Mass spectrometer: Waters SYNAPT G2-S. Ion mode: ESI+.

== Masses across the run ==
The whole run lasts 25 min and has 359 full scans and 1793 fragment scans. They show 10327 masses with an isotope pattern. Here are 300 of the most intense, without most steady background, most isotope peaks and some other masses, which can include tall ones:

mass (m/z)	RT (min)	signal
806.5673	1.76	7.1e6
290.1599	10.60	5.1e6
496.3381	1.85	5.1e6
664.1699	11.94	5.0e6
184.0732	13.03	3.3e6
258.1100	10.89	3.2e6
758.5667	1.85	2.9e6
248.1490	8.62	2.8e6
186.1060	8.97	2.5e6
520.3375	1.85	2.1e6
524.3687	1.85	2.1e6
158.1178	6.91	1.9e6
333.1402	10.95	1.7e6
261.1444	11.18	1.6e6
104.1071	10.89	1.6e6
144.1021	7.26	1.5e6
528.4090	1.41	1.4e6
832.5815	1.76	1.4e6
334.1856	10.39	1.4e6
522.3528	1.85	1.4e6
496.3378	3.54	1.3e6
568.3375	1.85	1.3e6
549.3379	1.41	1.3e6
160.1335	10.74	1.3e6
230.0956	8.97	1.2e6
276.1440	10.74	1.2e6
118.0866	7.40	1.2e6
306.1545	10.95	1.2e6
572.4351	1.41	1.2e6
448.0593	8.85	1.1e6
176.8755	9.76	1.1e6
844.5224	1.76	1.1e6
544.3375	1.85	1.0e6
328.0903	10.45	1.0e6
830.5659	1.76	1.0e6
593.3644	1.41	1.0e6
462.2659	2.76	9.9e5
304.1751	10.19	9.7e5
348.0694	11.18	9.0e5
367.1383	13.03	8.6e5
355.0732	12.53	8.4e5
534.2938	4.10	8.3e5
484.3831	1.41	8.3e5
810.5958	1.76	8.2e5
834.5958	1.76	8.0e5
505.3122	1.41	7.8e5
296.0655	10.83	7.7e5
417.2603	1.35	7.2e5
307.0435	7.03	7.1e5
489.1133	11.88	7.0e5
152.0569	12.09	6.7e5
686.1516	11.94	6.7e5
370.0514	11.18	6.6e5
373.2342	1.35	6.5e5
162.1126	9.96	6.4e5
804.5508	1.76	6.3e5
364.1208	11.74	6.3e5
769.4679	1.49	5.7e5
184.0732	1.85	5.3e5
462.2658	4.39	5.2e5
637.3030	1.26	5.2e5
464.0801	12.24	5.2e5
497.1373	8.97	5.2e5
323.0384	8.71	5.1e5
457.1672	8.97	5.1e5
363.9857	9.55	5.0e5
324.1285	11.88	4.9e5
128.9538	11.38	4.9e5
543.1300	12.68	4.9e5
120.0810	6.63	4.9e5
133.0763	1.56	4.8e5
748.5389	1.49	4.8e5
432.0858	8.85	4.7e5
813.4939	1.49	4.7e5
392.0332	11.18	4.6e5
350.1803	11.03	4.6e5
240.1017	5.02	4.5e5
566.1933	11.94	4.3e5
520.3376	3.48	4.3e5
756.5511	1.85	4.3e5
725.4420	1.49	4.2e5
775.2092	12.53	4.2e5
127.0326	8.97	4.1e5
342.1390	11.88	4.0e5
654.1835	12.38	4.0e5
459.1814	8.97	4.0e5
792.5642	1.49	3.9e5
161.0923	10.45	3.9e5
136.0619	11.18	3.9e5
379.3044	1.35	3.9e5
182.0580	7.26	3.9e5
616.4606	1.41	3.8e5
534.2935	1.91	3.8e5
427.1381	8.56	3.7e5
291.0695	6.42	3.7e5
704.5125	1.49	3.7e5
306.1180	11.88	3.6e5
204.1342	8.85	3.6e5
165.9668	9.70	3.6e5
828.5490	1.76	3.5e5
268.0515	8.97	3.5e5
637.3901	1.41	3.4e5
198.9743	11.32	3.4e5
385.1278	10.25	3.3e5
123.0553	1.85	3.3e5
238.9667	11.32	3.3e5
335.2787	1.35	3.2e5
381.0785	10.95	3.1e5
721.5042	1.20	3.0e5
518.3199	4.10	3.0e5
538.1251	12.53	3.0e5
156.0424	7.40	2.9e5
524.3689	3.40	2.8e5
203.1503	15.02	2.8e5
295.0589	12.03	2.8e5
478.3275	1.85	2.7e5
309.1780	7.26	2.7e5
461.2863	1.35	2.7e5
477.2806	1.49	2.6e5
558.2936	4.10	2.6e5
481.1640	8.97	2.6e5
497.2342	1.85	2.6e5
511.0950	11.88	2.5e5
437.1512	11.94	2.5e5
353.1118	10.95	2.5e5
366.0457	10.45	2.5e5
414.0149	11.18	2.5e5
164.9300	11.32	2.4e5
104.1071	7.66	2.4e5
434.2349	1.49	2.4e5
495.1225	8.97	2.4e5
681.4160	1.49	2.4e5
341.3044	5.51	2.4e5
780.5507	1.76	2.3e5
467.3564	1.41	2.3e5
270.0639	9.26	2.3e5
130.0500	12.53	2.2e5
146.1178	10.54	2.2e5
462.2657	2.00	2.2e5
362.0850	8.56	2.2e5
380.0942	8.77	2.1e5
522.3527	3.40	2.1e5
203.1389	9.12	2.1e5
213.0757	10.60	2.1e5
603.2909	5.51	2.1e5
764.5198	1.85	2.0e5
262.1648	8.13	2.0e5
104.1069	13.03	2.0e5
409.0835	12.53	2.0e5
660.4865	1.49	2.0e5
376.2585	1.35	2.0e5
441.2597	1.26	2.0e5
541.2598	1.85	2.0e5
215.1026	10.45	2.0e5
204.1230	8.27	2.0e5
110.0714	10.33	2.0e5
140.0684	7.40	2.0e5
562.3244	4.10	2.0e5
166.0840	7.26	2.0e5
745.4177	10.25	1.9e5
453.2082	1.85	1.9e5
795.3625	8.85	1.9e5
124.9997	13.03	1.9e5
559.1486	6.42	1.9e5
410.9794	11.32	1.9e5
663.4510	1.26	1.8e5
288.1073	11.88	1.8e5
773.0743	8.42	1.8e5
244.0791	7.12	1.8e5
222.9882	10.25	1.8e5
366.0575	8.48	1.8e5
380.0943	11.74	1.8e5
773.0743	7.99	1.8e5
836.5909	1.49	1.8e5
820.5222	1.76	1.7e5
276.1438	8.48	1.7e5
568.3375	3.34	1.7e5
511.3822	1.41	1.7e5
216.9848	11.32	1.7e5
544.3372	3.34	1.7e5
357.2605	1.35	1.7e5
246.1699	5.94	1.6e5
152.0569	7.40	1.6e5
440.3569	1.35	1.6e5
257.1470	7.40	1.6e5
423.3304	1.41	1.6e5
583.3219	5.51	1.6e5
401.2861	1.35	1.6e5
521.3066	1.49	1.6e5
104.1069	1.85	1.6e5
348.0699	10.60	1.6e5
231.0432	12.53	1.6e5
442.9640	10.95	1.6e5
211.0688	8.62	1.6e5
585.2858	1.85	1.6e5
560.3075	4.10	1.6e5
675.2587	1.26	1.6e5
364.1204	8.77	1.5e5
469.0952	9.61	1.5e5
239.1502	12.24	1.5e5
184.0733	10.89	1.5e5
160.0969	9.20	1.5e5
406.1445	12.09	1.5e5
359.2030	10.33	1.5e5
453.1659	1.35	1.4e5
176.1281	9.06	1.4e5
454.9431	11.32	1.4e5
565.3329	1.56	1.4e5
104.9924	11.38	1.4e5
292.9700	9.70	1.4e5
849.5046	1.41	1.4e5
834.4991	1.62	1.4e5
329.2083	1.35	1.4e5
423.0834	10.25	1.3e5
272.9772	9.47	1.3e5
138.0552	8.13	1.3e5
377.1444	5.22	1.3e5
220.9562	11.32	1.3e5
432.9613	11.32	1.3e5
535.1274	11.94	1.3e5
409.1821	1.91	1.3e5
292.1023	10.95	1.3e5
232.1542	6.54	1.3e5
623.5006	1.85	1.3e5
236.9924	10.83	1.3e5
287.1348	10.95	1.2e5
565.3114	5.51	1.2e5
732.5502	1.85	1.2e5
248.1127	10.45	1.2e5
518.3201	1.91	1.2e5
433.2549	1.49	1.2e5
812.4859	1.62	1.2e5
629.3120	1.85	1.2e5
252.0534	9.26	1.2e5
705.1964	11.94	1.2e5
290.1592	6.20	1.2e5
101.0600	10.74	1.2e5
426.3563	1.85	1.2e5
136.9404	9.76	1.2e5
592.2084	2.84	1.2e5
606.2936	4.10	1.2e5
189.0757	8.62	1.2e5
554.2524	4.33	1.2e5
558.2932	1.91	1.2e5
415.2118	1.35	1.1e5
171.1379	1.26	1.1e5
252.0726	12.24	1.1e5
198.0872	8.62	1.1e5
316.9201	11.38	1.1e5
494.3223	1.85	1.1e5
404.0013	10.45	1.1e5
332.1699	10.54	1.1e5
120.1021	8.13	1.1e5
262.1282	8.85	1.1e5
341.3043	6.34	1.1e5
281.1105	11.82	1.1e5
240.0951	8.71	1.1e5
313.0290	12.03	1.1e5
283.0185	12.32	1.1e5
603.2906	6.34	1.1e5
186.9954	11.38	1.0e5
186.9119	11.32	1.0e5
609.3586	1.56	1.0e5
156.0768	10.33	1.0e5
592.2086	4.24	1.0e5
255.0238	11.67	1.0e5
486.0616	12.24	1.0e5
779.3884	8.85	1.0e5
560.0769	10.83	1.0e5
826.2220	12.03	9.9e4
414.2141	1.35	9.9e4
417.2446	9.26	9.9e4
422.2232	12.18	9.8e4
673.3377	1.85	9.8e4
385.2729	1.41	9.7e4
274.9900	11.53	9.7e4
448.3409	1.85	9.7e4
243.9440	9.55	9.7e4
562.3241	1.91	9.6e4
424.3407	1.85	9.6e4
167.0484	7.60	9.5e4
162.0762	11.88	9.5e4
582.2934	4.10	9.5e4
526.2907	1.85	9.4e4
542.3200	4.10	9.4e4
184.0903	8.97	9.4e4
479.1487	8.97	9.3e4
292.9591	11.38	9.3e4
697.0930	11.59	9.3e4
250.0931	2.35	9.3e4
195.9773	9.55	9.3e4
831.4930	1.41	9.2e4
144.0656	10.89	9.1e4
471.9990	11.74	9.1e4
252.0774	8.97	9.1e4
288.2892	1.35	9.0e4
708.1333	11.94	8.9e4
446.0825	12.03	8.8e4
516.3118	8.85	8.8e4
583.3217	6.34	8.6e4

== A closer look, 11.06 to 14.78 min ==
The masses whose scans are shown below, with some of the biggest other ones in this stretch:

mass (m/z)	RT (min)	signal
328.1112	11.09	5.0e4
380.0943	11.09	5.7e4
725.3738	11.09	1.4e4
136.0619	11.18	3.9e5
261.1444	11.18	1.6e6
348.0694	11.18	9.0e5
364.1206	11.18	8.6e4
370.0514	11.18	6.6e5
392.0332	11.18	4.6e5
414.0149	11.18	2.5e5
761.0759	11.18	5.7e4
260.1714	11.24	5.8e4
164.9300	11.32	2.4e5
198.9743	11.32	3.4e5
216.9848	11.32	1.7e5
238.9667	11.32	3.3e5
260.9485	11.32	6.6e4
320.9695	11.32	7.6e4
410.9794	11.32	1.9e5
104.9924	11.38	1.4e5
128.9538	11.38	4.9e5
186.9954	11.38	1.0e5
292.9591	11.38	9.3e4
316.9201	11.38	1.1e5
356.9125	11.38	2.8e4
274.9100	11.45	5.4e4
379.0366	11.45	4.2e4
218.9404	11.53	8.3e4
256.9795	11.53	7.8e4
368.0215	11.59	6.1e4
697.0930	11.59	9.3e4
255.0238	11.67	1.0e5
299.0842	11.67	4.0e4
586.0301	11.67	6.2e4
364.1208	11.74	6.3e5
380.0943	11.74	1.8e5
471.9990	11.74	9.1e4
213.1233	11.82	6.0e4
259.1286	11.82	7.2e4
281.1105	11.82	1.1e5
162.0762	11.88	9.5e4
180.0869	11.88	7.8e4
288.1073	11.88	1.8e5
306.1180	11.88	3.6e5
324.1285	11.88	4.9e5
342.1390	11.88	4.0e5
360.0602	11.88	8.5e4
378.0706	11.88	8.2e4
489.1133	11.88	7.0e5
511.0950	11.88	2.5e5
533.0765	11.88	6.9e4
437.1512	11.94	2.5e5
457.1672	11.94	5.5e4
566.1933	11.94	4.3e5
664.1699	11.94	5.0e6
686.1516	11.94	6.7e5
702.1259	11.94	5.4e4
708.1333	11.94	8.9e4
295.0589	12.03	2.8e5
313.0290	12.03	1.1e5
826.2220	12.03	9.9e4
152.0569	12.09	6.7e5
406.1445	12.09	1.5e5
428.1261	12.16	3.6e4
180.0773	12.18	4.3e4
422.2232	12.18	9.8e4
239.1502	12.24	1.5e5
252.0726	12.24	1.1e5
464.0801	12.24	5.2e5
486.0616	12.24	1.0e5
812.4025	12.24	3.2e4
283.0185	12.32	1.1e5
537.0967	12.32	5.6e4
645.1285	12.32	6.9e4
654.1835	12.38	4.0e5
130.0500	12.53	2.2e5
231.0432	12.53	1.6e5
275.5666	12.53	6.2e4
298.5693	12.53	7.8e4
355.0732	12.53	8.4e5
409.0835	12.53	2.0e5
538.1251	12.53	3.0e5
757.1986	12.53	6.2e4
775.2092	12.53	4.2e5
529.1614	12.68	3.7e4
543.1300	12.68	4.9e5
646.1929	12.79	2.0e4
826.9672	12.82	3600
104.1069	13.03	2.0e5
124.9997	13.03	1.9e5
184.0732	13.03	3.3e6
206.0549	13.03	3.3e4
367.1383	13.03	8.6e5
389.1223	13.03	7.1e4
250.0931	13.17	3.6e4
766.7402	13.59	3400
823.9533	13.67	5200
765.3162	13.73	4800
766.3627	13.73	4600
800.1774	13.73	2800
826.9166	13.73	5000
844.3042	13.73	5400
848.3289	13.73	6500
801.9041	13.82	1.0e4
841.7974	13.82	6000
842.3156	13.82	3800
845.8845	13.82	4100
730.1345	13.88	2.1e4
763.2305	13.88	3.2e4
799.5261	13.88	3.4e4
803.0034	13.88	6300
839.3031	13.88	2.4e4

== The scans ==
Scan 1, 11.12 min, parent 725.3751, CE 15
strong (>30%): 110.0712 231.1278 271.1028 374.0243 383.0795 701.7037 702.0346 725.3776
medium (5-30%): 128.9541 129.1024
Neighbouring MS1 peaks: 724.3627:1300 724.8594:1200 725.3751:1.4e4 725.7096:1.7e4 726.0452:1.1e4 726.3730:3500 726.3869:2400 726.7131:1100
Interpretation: Low-mass fragments fit 129.1024 C6H13N2O+, 110.0712 C5H8N3+. Commonly read as 110.0712 (histidine immonium), though other structures fit. Formula: undetermined. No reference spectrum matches. The spectrum may be mixed.

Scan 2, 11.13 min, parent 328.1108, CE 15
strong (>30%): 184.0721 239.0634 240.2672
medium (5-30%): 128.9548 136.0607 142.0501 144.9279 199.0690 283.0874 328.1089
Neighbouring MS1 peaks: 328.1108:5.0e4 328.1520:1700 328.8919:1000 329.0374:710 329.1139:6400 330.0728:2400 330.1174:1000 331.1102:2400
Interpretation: Precursor loses C5H7NO3 to 199.0690. Low-mass fragments fit 142.0501 C6H8NO3+. Formula: undetermined. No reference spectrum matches.

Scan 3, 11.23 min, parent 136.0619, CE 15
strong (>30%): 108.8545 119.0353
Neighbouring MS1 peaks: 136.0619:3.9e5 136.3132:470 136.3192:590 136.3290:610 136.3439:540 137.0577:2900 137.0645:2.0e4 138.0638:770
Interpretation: The ion is C5H6N5+. This scan alone may not settle the call.
Annotated peaks:
119.0353: C5H3N4+

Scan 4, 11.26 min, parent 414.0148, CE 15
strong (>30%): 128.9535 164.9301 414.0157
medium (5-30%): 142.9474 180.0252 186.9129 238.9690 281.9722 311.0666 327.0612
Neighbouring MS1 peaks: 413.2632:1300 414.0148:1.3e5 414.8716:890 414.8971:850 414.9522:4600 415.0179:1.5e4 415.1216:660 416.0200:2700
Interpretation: Reads as inorganic or metal-containing ion.

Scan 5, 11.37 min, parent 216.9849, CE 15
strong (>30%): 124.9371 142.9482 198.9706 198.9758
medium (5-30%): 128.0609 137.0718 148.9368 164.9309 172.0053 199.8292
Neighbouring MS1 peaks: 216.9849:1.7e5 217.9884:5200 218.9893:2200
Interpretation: Reads as inorganic or metal-containing ion.

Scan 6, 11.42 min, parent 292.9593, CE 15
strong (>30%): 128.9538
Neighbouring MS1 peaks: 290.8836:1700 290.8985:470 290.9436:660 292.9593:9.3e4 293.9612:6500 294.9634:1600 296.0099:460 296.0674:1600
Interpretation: Reads as inorganic or metal-containing ion. This scan alone may not settle the call.

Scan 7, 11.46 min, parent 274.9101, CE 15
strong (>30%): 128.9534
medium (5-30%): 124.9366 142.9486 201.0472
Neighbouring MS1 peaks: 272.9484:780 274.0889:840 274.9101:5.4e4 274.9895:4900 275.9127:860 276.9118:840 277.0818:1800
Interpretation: Reads as inorganic or metal-containing ion.

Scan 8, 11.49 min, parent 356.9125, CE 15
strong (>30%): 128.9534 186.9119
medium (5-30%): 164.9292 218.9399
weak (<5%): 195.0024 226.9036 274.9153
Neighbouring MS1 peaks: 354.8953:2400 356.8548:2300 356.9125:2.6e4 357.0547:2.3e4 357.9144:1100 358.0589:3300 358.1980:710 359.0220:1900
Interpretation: Reads as inorganic or metal-containing ion. The spectrum may be mixed.

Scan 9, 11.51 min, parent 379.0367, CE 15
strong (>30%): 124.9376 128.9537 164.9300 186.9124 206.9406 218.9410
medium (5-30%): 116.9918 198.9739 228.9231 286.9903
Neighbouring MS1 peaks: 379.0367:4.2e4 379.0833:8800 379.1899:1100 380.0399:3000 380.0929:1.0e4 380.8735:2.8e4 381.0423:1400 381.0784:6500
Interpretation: Reads as inorganic or metal-containing ion.

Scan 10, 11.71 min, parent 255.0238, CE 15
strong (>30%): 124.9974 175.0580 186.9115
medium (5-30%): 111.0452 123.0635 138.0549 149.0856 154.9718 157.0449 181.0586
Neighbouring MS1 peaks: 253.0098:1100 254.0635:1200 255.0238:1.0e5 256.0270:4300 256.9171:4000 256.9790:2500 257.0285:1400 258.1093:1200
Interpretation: Best ion formula, uncertain: C5H13NaO8P+. This scan alone may not settle the call. Some main peaks are unassigned, so the spectrum may be mixed.

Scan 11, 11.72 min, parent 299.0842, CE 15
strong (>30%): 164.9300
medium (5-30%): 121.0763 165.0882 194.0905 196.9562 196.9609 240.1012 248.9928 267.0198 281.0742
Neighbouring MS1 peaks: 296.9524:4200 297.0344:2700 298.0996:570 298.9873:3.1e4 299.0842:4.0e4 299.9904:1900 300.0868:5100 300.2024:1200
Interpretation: Low-mass fragments fit 121.0763 C7H9N2+. Formula: undetermined. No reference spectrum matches.

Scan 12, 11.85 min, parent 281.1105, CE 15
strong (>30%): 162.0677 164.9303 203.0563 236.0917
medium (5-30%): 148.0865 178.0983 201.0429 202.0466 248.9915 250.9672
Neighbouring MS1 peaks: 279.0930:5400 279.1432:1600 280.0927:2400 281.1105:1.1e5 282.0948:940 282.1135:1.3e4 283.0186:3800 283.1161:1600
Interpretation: Best ion formula, uncertain: C11H18N2NaO5+. Another ion of the same compound would help confirm this. Some main peaks are unassigned, so the spectrum may be mixed.

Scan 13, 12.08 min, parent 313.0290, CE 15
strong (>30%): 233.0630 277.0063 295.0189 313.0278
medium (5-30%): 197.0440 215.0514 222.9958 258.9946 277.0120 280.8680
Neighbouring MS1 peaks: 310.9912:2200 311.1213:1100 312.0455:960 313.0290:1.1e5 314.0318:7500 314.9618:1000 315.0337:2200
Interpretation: The ion is C7H15NaO10P+.

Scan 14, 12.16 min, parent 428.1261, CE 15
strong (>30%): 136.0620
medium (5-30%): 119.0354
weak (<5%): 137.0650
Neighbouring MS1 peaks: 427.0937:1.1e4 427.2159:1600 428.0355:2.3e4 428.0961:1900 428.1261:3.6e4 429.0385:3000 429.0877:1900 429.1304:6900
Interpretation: The ion is C15H23N3NaO10+. Another ion of the same compound would help confirm this.

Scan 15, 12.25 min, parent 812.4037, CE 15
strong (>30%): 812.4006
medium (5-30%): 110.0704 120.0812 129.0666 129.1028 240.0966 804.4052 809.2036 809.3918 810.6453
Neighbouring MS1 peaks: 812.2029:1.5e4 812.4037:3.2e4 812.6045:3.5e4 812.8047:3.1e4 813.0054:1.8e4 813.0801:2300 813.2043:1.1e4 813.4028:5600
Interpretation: Low-mass fragments fit 129.1028 C6H13N2O+, 120.0812 C8H10N+, 110.0704 C5H8N3+. Commonly read as 120.0812 (phenylalanine immonium), 110.0704 (histidine immonium), though other structures fit. Formula: undetermined. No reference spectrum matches. The spectrum may be mixed.

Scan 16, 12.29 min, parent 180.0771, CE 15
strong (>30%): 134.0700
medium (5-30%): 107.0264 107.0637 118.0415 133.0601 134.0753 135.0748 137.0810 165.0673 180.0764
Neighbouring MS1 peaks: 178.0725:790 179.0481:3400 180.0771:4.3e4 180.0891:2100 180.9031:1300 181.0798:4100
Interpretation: The ion is C8H10N3O2+. This scan alone may not settle the call.

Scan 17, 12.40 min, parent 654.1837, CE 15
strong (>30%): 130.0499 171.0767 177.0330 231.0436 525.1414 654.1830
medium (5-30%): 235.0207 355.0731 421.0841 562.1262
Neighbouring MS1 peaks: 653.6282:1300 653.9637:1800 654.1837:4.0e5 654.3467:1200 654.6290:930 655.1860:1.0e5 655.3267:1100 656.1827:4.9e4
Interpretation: Best ion formula, uncertain: C22H36N7O12S2+.
Annotated peaks:
654.1830: C22H36N7O12S2+ precursor
171.0767: C7H11N2O3+
130.0499: C5H8NO3+

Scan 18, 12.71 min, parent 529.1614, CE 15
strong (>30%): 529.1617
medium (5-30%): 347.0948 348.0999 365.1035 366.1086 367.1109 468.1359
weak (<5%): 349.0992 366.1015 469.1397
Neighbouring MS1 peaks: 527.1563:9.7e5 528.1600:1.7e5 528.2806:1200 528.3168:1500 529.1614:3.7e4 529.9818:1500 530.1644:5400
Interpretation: Best ion formula, uncertain: C18H32NaO16+. The selected precursor is its M+2 isotope peak.

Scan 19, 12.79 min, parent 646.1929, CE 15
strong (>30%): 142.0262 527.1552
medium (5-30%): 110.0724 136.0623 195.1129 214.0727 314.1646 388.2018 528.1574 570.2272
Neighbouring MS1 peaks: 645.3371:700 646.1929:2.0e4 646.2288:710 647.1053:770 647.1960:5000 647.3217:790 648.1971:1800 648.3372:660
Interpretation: Formula: undetermined. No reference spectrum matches.

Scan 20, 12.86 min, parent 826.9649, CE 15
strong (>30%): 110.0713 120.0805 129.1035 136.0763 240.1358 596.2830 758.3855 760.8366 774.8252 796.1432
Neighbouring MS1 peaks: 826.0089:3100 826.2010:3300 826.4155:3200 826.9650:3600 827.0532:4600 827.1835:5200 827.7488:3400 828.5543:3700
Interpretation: Low-mass fragments fit 136.0763 C8H10NO+, 120.0805 C8H10N+. Commonly read as 136.0763 (tyrosine immonium), 120.0805 (phenylalanine immonium), though other structures fit. Formula: undetermined. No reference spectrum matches. The spectrum may be mixed.

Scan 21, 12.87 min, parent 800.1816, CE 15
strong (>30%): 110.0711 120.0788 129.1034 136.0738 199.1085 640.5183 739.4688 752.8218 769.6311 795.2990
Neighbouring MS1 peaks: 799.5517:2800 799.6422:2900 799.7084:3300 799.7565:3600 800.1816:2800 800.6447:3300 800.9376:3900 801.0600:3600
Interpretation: Low-mass fragments fit 110.0711 C5H8N3+. Commonly read as 110.0711 (histidine immonium), though other structures fit. Formula: undetermined. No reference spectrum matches. The spectrum may be mixed.

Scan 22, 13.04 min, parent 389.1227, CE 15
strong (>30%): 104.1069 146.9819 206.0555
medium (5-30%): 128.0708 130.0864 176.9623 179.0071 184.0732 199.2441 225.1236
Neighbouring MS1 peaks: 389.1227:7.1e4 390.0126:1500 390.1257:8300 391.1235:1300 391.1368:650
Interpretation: Low-mass fragments fit 130.0864 C6H12NO2+, 128.0708 C6H10NO2+, 104.1069 C5H14NO+. Commonly read as 104.1069 (choline), though other structures fit. Formula: undetermined. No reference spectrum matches.

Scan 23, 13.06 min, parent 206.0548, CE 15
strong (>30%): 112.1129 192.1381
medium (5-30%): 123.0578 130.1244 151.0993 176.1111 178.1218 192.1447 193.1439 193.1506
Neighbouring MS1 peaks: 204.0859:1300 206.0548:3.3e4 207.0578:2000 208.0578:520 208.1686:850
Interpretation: Best ion formula, uncertain: C5H14NNaO4P+. Another ion of the same compound would help confirm this. Some main peaks are unassigned, so the spectrum may be mixed.

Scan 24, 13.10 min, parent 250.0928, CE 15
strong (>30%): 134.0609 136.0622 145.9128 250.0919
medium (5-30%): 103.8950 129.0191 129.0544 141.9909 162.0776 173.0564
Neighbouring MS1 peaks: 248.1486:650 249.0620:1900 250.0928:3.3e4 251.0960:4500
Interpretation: The ion is C10H12N5O3+. May be an in-source fragment. Some main peaks are unassigned, so the spectrum may be mixed.

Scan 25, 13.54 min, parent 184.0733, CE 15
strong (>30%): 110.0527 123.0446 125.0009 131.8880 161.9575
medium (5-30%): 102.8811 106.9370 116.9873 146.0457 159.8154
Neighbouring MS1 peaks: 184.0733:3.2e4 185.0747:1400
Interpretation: This mass peaks at the same time as that of scan 23, and the two masses fit one molecule, C5H14NO4P, as [M+Na]+ there and [M+H]+ here. That would make the ion C5H15NO4P+.

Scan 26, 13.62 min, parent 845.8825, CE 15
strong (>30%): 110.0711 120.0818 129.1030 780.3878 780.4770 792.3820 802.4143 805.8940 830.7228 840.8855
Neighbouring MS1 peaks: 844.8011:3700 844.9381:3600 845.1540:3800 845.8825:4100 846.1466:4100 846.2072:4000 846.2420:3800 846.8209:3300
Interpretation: Low-mass fragments fit 129.1030 C6H13N2O+, 110.0711 C5H8N3+. Commonly read as 110.0711 (histidine immonium), though other structures fit. Formula: undetermined. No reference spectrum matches. The spectrum may be mixed.

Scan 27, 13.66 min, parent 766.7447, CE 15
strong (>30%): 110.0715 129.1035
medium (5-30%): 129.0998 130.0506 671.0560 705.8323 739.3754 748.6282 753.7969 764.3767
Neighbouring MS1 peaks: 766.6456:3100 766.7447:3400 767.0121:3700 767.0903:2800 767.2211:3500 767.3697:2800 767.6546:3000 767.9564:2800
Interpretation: Low-mass fragments fit 130.0506 C5H8NO3+. Formula: undetermined. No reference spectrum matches. The spectrum may be mixed.

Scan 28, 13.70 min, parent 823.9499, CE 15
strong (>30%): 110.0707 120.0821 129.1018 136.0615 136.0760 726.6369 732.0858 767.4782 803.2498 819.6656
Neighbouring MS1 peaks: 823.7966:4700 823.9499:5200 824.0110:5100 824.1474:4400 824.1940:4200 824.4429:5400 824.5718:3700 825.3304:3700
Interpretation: Low-mass fragments fit 136.0760 C8H10NO+, 110.0707 C5H8N3+. Commonly read as 136.0760 (tyrosine immonium), 110.0707 (histidine immonium), though other structures fit. Formula: undetermined. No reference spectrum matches. The spectrum may be mixed.

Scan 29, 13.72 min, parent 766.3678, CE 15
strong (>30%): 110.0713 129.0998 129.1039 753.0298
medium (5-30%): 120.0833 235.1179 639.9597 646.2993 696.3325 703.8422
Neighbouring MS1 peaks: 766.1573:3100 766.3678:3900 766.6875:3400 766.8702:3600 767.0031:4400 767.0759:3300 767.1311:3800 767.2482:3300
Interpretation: Formula: undetermined. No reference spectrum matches. The spectrum may be mixed.

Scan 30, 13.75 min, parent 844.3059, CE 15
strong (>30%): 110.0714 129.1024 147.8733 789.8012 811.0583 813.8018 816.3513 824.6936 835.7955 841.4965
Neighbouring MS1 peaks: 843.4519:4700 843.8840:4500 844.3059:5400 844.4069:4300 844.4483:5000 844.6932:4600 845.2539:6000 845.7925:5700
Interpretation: Low-mass fragments fit 129.1024 C6H13N2O+. Formula: undetermined. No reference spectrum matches. The spectrum may be mixed.

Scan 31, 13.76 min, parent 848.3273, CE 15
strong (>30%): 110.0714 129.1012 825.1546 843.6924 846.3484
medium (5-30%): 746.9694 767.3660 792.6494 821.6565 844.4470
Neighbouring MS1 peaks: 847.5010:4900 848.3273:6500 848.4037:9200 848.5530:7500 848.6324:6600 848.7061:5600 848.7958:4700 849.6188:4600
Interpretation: Formula: undetermined. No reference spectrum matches. The spectrum may be mixed.

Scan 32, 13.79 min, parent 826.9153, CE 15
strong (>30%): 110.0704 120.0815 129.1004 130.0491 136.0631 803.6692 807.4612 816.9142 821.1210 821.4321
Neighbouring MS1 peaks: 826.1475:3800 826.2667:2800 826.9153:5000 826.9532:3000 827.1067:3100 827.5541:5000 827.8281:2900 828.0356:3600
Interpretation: Low-mass fragments fit 130.0491 C5H8NO3+, 120.0815 C8H10N+, 110.0704 C5H8N3+. Commonly read as 120.0815 (phenylalanine immonium), 110.0704 (histidine immonium), though other structures fit. Formula: undetermined. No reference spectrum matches. The spectrum may be mixed.

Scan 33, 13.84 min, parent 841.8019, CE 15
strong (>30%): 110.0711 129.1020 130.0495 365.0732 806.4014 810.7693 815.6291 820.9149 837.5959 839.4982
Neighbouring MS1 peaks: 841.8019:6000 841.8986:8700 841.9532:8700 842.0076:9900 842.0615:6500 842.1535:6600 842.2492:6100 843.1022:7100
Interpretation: Low-mass fragments fit 130.0495 C5H8NO3+, 110.0711 C5H8N3+. Commonly read as 110.0711 (histidine immonium), though other structures fit. Formula: undetermined. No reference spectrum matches. The spectrum may be mixed.

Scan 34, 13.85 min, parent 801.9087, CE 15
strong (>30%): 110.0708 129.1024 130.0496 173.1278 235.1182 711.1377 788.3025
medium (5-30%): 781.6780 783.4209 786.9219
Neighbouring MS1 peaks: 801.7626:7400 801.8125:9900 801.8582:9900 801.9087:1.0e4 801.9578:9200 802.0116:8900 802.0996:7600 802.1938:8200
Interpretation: Low-mass fragments fit 130.0496 C5H8NO3+, 129.1024 C6H13N2O+, 110.0708 C5H8N3+. Commonly read as 110.0708 (histidine immonium), though other structures fit. Formula: undetermined. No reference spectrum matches. The spectrum may be mixed.

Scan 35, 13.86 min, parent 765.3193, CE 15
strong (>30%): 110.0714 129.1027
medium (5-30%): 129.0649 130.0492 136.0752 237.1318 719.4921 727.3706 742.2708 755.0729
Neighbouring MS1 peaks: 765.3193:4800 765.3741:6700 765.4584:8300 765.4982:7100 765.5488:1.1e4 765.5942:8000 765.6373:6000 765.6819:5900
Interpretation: Low-mass fragments fit 130.0492 C5H8NO3+, 129.1027 C6H13N2O+. Formula: undetermined. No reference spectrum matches. The spectrum may be mixed.

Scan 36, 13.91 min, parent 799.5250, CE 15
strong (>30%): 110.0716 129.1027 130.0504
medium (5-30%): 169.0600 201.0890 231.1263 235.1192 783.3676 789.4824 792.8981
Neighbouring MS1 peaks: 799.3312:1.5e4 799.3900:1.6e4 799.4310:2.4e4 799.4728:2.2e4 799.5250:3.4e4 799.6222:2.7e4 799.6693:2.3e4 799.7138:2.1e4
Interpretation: Low-mass fragments fit 169.0600 C7H9N2O3+, 130.0504 C5H8NO3+, 129.1027 C6H13N2O+. Formula: undetermined. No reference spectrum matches. The spectrum may be mixed.

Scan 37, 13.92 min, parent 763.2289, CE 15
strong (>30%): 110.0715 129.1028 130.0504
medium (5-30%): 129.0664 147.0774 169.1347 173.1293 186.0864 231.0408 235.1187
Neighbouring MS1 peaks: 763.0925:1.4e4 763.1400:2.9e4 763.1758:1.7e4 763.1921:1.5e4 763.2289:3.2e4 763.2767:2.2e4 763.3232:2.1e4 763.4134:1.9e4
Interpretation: Low-mass fragments fit 130.0504 C5H8NO3+, 129.1028 C6H13N2O+. Formula: undetermined. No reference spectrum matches. The spectrum may be mixed.

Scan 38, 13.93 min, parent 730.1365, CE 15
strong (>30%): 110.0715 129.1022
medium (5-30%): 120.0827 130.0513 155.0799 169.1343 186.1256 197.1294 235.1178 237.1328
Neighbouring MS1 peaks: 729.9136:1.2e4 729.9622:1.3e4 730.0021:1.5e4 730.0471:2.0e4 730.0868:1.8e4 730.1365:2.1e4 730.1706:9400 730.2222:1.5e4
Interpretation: Low-mass fragments fit 169.1343 C9H17N2O+. Formula: undetermined. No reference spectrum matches. The spectrum may be mixed.

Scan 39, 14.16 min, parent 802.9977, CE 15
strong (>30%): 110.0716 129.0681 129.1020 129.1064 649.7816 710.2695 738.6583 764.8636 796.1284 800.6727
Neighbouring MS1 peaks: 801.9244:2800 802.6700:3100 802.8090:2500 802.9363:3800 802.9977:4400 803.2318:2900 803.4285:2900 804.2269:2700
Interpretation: Formula: undetermined. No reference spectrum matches. The spectrum may be mixed.

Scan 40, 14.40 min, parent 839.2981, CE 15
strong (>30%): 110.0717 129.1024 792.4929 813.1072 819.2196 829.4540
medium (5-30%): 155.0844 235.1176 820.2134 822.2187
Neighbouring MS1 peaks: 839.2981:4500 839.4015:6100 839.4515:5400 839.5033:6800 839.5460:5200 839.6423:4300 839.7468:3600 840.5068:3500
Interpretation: Low-mass fragments fit 129.1024 C6H13N2O+. Formula: undetermined. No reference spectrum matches. The spectrum may be mixed.

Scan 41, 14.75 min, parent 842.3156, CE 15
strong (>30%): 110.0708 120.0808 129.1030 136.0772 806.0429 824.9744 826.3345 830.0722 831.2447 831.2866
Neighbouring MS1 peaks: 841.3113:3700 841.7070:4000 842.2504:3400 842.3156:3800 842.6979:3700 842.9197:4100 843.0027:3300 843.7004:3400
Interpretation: Low-mass fragments fit 129.1030 C6H13N2O+, 120.0808 C8H10N+, 110.0708 C5H8N3+. Commonly read as 120.0808 (phenylalanine immonium), 110.0708 (histidine immonium), though other structures fit. Formula: undetermined. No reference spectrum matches. The spectrum may be mixed.

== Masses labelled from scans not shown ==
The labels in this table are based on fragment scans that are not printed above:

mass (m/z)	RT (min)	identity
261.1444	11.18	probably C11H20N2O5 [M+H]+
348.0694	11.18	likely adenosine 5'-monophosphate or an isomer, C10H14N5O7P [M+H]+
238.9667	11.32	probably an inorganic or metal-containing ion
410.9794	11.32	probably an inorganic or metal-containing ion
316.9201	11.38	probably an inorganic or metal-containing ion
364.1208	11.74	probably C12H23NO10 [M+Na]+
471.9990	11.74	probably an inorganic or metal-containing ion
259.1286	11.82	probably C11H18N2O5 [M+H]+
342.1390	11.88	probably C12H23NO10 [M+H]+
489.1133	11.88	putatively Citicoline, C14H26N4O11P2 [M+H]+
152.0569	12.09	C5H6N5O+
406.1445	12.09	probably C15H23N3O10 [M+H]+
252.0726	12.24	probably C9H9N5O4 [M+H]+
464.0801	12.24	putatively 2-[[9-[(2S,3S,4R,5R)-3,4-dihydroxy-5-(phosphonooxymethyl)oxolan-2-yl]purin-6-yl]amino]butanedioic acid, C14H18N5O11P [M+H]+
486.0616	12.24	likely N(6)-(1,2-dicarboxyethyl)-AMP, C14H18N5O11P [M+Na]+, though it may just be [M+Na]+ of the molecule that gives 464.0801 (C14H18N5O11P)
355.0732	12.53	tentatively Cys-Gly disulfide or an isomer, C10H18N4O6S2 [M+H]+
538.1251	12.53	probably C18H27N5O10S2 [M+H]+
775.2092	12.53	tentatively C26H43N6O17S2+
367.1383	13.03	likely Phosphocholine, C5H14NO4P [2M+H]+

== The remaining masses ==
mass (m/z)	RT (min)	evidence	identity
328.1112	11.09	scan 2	no label
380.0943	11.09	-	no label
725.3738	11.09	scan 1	no label
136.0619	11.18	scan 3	probably C5H6N5+
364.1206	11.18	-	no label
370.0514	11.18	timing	probably [M+Na]+ of the molecule that gives 348.0694 (likely adenosine 5'-monophosphate or an isomer)
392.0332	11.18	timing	probably [M+2Na-H]+ of the molecule that gives 348.0694 (likely adenosine 5'-monophosphate or an isomer)
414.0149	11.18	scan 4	probably an inorganic or metal-containing ion
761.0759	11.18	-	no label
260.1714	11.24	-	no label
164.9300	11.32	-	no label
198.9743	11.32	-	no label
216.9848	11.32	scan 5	probably an inorganic or metal-containing ion
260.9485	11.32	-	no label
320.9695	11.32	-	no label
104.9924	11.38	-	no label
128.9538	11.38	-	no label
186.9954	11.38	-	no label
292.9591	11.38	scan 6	probably an inorganic or metal-containing ion
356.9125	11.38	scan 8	probably an inorganic or metal-containing ion
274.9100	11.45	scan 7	probably an inorganic or metal-containing ion
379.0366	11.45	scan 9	probably an inorganic or metal-containing ion
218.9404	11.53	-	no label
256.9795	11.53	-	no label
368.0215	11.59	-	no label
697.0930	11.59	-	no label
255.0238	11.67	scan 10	tentatively C5H13NaO8P+ (the spectrum may be mixed)
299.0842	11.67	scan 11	no label
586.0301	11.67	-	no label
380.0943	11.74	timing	probably [M+K]+ of the molecule that gives 364.1208 (C12H23NO10)
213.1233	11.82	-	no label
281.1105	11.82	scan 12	tentatively C11H18N2NaO5+ (the spectrum may be mixed)
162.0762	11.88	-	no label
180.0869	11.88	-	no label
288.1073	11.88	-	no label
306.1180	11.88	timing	probably [M+H-2H2O]+ of the molecule that gives 342.1390 (C12H23NO10)
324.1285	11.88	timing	probably [M+H-H2O]+ of the molecule that gives 342.1390 (C12H23NO10)
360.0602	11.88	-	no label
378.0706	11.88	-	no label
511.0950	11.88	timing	probably [M+Na]+ of the molecule that gives 489.1133 (putatively Citicoline)
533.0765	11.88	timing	probably [M+2Na-H]+ of the molecule that gives 489.1133 (putatively Citicoline)
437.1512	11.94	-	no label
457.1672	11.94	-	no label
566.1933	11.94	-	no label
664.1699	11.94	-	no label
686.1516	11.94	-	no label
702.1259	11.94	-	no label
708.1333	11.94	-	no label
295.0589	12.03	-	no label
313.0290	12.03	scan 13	probably C7H15NaO10P+
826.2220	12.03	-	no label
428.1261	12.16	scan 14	probably C15H23N3NaO10+
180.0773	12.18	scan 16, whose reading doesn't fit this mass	no label
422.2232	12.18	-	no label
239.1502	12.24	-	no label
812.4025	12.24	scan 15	no label
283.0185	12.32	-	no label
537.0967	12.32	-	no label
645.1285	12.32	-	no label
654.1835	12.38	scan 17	tentatively C22H36N7O12S2+
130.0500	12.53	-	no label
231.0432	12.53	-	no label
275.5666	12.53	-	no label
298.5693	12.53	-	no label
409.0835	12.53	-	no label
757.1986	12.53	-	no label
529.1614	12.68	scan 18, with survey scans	probably an isotope peak of 527.1562
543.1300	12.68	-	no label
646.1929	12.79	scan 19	no label
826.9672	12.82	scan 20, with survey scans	probably an isotope peak of 826.6181
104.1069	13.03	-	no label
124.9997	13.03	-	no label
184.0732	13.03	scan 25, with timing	probably [M+H]+ of the molecule that gives 367.1383 (likely Phosphocholine)
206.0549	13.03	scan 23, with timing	probably [M+Na]+ of the molecule that gives 367.1383 (likely Phosphocholine)
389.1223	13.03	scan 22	no label
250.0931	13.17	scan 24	probably C10H12N5O3+ (the spectrum may be mixed)
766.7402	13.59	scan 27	no label
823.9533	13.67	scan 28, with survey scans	probably an isotope peak of 823.2886
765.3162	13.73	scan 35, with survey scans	probably an isotope peak of 764.8220
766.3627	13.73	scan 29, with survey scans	probably an isotope peak of 765.8605
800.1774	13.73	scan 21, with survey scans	probably an isotope peak of 799.1767
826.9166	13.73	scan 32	no label
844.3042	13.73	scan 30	no label
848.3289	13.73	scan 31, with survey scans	probably an isotope peak of 847.9839
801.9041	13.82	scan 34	no label
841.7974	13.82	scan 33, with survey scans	probably an isotope peak of 840.7852
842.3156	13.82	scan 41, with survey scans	probably an isotope peak of 841.8176
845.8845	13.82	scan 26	no label
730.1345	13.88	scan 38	no label
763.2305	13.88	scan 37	no label
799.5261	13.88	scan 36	no label
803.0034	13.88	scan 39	no label
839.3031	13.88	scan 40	no label

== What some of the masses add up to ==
- At 11.18 min, 3 masses probably come from one molecule, likely adenosine 5'-monophosphate or an isomer (C10H14N5O7P): 348.0694 [M+H]+, 370.0514 [M+Na]+ and 392.0332 [M+2Na-H]+.
- At 11.74 min, 2 masses probably come from one molecule, C12H23NO10: 364.1208 [M+Na]+ and 380.0943 [M+K]+.
- At 11.88 min, 3 masses probably come from one molecule, putatively Citicoline (C14H26N4O11P2): 489.1133 [M+H]+, 511.0950 [M+Na]+ and 533.0765 [M+2Na-H]+.
- At 11.88 min, 3 masses probably come from one molecule, C12H23NO10: 342.1390 [M+H]+, 324.1285 [M+H-H2O]+ and 306.1180 [M+H-2H2O]+.
- At 13.03 min, 3 masses probably come from one molecule, likely Phosphocholine (C5H14NO4P): 367.1383 [2M+H]+, 184.0732 [M+H]+ and 206.0549 [M+Na]+.